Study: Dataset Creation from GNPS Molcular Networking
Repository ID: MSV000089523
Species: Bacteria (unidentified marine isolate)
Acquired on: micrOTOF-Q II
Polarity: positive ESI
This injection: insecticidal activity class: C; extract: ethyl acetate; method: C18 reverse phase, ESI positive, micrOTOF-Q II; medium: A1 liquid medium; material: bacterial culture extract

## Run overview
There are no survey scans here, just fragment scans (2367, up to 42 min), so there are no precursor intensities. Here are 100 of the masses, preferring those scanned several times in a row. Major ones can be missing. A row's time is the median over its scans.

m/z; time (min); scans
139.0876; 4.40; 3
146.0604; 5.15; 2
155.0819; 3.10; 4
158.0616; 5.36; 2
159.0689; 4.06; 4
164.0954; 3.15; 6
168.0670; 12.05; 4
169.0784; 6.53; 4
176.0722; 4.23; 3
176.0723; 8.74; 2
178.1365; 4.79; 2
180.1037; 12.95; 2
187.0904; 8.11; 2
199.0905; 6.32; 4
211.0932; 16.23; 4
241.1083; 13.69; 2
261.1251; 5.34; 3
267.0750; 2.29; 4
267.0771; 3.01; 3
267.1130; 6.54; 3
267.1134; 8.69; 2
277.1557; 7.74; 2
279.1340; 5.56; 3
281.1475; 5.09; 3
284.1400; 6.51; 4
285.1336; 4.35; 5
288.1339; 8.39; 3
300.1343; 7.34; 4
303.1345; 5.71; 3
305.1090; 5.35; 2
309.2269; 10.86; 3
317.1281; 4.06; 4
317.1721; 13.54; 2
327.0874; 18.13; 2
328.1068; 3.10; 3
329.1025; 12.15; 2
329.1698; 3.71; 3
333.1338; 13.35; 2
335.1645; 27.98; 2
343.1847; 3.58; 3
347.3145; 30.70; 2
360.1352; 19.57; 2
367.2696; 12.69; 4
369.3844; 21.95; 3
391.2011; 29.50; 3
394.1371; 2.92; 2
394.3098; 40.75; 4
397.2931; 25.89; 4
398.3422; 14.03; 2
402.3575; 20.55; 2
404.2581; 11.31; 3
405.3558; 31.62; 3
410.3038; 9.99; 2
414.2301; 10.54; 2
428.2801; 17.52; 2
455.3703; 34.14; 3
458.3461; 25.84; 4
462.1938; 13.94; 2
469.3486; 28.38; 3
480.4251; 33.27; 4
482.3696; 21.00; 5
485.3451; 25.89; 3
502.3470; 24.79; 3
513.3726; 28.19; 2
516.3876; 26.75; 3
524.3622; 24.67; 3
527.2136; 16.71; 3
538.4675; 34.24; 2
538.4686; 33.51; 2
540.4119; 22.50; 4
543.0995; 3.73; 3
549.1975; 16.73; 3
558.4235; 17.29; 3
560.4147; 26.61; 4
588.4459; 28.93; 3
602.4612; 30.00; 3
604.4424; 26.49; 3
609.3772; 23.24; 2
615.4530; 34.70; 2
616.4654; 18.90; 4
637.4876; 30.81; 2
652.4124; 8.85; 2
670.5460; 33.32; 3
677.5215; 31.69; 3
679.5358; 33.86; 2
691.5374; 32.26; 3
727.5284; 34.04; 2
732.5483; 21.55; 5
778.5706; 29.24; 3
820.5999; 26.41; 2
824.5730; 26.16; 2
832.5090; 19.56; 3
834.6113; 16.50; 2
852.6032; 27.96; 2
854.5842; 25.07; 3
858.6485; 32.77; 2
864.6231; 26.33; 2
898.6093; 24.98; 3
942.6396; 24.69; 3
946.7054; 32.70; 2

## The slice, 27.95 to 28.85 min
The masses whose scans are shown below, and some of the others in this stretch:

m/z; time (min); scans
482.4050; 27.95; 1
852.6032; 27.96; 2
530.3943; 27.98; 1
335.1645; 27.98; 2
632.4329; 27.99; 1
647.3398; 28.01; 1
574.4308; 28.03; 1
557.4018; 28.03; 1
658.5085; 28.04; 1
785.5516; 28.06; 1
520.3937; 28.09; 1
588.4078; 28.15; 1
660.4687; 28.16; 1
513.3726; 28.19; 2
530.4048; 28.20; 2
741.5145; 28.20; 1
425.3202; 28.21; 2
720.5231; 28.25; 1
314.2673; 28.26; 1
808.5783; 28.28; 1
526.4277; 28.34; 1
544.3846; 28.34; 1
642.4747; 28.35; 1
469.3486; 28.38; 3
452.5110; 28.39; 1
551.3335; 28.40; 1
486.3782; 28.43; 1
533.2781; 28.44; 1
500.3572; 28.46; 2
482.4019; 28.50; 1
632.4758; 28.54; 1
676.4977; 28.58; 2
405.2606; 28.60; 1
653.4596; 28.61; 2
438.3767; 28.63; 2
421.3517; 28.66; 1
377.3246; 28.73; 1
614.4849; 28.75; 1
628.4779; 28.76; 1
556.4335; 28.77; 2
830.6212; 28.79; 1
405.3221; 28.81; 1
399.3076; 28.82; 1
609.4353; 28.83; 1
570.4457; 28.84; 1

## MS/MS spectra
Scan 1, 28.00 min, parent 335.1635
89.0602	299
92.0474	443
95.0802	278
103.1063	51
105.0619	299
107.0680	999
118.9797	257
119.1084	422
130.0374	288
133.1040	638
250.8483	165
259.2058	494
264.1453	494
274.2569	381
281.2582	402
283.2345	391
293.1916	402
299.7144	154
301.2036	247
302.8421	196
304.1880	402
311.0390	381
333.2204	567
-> Small ions: 107.0680 C4H11O3+, 89.0602 C4H9O2+. Commonly read as 89.0602 (polyethylene glycol unit), though other structures fit. Formula: undetermined. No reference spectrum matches.

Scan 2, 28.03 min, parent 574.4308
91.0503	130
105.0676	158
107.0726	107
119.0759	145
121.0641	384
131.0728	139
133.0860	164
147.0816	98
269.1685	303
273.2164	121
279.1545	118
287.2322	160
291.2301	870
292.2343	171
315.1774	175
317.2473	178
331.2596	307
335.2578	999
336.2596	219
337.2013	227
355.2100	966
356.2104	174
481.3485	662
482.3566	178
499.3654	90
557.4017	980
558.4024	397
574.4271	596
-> Tentative composition C31H60NO8+.
Peak formulas, by exact mass: 574.4271 C31H60NO8+ precursor | 557.4017 C31H57O8+ (NH3 lost) | 499.3654 C28H51O7+ (C3H9NO lost) | 481.3485 C28H49O6+ | 315.1774 C16H27O6+ | 291.2301 C19H31O2+ | 287.2322 C20H31O+ | 279.1545 C16H23O4+ | 147.0816 C10H11O+ | 121.0641 C8H9O+ | 105.0676 C8H9+

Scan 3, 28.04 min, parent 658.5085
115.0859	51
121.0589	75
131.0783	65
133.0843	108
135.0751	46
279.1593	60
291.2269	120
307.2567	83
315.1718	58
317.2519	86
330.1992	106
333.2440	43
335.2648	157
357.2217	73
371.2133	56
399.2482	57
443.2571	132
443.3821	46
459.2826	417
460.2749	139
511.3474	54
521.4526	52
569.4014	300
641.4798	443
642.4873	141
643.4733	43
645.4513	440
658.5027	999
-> Mass differences fit NH3 to 641.4798. Small ions: 115.0859 C5H11N2O+. Formula: undetermined. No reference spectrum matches.

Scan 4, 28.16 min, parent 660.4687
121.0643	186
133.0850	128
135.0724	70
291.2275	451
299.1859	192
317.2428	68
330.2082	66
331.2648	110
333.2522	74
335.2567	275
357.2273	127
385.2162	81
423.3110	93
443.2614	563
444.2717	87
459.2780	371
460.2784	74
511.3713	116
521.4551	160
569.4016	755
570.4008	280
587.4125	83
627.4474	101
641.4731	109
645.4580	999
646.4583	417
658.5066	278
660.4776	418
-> Mass differences fit C3H9NO2 to 569.4016. Ranked ion formulas (unconfirmed): C35H66NO10+ 0.15. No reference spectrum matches.

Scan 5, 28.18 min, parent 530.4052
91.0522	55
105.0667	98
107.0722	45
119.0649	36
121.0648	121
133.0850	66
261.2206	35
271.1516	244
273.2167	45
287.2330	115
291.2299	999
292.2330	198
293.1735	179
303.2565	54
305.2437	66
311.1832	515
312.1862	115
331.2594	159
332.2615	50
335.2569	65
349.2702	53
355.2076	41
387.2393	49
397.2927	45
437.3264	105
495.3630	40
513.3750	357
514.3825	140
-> Tentative composition C29H56NO7+.
Peak formulas, by exact mass: 513.3750 C29H53O7+ (NH3 lost) | 437.3264 C26H45O5+ | 397.2927 C23H41O5+ | 387.2393 C20H35O7+ | 291.2299 C19H31O2+ | 287.2330 C20H31O+ | 271.1516 C14H23O5+ | 121.0648 C8H9O+ | 91.0522 C7H7+

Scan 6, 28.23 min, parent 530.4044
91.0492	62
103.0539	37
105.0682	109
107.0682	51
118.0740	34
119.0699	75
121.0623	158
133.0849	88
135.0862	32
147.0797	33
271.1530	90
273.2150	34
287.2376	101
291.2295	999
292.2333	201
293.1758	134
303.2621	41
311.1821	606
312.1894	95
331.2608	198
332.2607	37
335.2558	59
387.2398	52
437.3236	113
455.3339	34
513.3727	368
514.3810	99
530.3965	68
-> Tentative composition C29H56NO7+.
Peak formulas, by exact mass: 530.3965 C29H56NO7+ precursor | 513.3727 C29H53O7+ (NH3 lost) | 437.3236 C26H45O5+ | 387.2398 C20H35O7+ | 291.2295 C19H31O2+ | 287.2376 C20H31O+ | 271.1530 C14H23O5+ | 119.0699 C5H11O3+ | 107.0682 C4H11O3+ | 105.0682 C8H9+

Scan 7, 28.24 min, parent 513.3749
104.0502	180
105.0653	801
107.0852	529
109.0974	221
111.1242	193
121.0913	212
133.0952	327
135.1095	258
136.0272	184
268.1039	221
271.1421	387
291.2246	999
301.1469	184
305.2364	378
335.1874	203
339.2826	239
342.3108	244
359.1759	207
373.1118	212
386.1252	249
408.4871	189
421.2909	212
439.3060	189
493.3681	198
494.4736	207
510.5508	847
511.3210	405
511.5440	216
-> Tentative composition C29H53O7+. This ion alone may not settle the call. Much of the strong signal is not assigned to this ion.

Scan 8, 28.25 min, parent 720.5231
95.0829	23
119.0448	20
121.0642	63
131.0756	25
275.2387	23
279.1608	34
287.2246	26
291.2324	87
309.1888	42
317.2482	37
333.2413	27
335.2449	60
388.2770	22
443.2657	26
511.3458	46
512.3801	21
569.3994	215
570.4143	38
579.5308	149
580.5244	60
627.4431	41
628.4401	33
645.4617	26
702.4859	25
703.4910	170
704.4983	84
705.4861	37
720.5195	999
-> Mass differences fit NH3 to 703.4910. Ranked ion formulas (unconfirmed): C38H75NO9P+ 0.09. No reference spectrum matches.

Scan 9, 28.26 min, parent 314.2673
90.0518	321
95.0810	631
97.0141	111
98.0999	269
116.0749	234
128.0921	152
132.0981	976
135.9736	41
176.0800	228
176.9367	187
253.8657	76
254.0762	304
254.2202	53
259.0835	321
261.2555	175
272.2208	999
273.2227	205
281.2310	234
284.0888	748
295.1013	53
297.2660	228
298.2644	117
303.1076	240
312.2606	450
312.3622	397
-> Tentative composition C18H36NO3+. Much of the strong signal is not assigned to this ion.

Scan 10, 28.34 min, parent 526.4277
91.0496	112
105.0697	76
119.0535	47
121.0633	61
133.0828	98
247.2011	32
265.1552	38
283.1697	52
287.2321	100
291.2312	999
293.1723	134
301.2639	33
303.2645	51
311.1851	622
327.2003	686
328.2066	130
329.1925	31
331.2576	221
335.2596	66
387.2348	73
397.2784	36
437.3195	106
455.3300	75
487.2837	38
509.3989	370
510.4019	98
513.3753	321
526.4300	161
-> Tentative composition C27H60NO8+. Much of the strong signal is not assigned to this ion.

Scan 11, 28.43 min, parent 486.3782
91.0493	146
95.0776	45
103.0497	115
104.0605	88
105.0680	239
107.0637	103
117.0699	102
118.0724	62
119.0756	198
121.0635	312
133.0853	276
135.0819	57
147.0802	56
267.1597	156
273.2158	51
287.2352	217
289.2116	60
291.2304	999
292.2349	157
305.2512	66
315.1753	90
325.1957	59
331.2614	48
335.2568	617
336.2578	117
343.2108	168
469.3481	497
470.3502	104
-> Tentative composition C27H52NO6+. Much of the strong signal is not assigned to this ion.

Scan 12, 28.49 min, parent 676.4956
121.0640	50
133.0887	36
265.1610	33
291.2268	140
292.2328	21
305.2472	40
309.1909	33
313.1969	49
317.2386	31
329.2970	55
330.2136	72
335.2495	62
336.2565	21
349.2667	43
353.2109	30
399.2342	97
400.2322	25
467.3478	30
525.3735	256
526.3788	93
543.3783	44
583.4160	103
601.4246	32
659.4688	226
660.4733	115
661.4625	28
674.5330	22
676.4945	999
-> Tentative composition C36H70NO10+.
Peak formulas, by exact mass: 676.4945 C36H70NO10+ precursor | 659.4688 C36H67O10+ (NH3 lost) | 601.4246 C33H61O9+ (C3H9NO lost) | 583.4160 C33H59O8+ | 353.2109 C23H29O3+ | 309.1909 C14H29O7+ | 305.2472 C20H33O2+ | 265.1610 C12H25O6+ | 121.0640 C8H9O+

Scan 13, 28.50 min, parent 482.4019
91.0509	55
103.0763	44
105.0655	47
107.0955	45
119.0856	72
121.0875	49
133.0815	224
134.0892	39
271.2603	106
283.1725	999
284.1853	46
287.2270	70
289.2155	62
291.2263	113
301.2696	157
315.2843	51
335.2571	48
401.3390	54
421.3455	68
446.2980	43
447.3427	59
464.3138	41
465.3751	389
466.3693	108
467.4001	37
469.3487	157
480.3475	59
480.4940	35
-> C25H56NO7+; most likely C25H52O7 as [M+NH4]+. No structure assigned. This scan alone may not settle the call.
Possible structures for C25H52O7 [M+NH4]+ (probability): 24% CCCCCCCCCCCCCOCCOCCOCCOCCOCCOCCO | 4% CCCCCCCCCCCC(C)OCCOCCOCCOCCOCCOCCO (in silico) | 72% not listed
Peak formulas, by exact mass: 466.3693 C24H52NO7+ (CH4 lost) | 465.3751 C25H53O7+ (NH3 lost) | 421.3455 C23H49O6+ (C2H7NO lost) | 283.1725 C12H27O7+ | 119.0856 C9H11+ | 103.0763 C5H11O2+

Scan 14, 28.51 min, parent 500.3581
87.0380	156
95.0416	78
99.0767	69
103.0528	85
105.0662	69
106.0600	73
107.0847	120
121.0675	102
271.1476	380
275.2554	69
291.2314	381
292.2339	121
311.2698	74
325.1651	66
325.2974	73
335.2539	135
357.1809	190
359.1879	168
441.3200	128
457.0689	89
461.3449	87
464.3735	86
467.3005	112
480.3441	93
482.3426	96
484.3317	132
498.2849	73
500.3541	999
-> Mass differences fit H2O to 482.3426. Formula: undetermined. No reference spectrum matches.

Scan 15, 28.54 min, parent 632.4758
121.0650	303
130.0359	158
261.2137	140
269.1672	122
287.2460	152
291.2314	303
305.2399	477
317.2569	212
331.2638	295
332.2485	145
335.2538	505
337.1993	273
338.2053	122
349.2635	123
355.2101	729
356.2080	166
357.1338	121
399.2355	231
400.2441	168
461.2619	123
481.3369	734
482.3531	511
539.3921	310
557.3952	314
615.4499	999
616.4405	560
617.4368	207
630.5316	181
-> Mass differences fit NH3 to 615.4499. Formula: undetermined. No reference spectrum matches.

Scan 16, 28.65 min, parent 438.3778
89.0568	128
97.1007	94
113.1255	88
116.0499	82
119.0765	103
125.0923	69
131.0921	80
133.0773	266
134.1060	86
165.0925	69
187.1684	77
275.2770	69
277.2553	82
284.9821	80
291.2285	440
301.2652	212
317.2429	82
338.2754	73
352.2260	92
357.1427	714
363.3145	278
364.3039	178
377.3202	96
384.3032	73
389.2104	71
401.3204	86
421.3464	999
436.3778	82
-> Mass differences fit NH3 to 421.3464. Small ions: 97.1007 C7H13+. Formula: undetermined. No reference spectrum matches.

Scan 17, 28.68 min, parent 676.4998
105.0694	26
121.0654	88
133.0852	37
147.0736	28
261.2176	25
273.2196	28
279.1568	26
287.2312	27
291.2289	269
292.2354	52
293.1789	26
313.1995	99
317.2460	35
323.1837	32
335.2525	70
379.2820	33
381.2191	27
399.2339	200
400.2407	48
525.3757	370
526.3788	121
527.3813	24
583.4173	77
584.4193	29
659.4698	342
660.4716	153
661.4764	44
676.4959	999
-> Tentative composition C36H70NO10+.
Peak formulas, by exact mass: 676.4959 C36H70NO10+ precursor | 659.4698 C36H67O10+ (NH3 lost) | 583.4173 C33H59O8+ | 335.2525 C21H35O3+ | 323.1837 C18H27O5+ | 317.2460 C21H33O2+ | 313.1995 C17H29O5+ | 291.2289 C19H31O2+ | 279.1568 C16H23O4+ | 273.2196 C19H29O+ | 261.2176 C18H29O+ | 121.0654 C8H9O+ | 105.0694 C8H9+

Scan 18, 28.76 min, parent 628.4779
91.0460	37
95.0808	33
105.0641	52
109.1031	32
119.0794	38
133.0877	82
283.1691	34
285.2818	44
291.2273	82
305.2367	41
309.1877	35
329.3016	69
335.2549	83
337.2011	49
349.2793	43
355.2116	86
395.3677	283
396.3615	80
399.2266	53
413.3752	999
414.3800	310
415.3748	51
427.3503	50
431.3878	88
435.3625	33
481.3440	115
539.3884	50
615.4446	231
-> Tentative composition C35H66NO8+.

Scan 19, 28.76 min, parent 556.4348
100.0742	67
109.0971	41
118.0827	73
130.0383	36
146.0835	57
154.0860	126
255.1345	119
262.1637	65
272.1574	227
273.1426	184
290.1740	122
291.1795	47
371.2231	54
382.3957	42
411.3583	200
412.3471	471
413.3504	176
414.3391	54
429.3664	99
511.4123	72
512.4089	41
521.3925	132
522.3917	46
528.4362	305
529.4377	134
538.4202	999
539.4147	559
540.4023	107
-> Mass differences fit H2O to 538.4202, CO to 528.4362, H2O + NH3 to 521.3925. Formula: undetermined. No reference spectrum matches.

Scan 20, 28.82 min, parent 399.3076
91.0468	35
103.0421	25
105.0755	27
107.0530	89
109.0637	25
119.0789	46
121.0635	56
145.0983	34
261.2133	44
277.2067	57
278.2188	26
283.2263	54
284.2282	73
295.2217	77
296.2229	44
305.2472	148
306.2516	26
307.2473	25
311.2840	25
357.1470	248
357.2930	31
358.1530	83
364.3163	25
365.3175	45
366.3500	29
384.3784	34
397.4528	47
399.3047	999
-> Mass differences fit H2S to 365.3175, C2H2O to 357.2930. Formula: undetermined. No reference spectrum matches.

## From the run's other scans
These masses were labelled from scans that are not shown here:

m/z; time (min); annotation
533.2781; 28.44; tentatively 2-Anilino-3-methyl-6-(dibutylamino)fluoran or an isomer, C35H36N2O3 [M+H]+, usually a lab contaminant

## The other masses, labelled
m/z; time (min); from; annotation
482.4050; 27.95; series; probably a PEG-type polymer or detergent, in a series with steps of C2H4O
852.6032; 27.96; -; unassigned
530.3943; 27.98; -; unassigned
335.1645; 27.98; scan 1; unassigned
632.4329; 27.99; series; probably a PEG-type polymer or detergent, in a series with steps of C2H4O
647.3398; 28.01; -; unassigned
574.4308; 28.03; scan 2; tentatively C31H60NO8+
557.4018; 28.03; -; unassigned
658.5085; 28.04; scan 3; unassigned
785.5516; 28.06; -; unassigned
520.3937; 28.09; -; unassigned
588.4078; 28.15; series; probably a PEG-type polymer or detergent, in a series with steps of C2H4O
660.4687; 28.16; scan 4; unassigned
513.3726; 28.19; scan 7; tentatively C29H53O7+ (the spectrum may be mixed)
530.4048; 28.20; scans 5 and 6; tentatively C29H56NO7+
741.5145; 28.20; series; probably a PEG-type polymer or detergent, in a series with steps of C2H4O
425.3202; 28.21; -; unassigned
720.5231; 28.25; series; probably a PEG-type polymer or detergent, in a series with steps of C2H4O
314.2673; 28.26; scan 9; tentatively C18H36NO3+ (the spectrum may be mixed)
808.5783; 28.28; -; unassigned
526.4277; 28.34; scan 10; tentatively C27H60NO8+ (the spectrum may be mixed), in a PEG-type series, so probably a contaminant
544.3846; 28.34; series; probably a PEG-type polymer or detergent, in a series with steps of C2H4O
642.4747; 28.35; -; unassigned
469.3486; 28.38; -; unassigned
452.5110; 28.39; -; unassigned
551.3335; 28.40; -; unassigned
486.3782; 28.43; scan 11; tentatively C27H52NO6+ (the spectrum may be mixed)
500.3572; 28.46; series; probably a PEG-type polymer or detergent, in a series with steps of C2H4O
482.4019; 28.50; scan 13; probably C25H52O7 [M+NH4]+, in a PEG-type series, so probably a contaminant
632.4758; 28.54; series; probably a PEG-type polymer or detergent, in a series with steps of C2H4O
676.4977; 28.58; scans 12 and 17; tentatively C36H70NO10+, in a PEG-type series, so probably a contaminant
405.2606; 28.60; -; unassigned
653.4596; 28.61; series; probably a PEG-type polymer or detergent, in a series with steps of C2H4O
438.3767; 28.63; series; probably a PEG-type polymer or detergent, in a series with steps of C2H4O
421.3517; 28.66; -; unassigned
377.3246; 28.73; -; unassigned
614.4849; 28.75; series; probably a PEG-type polymer or detergent, in a series with steps of C2H4O
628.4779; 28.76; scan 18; tentatively C35H66NO8+
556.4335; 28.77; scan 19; unassigned
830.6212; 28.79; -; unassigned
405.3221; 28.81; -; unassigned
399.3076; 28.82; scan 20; unassigned
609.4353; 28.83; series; probably a PEG-type polymer or detergent, in a series with steps of C2H4O
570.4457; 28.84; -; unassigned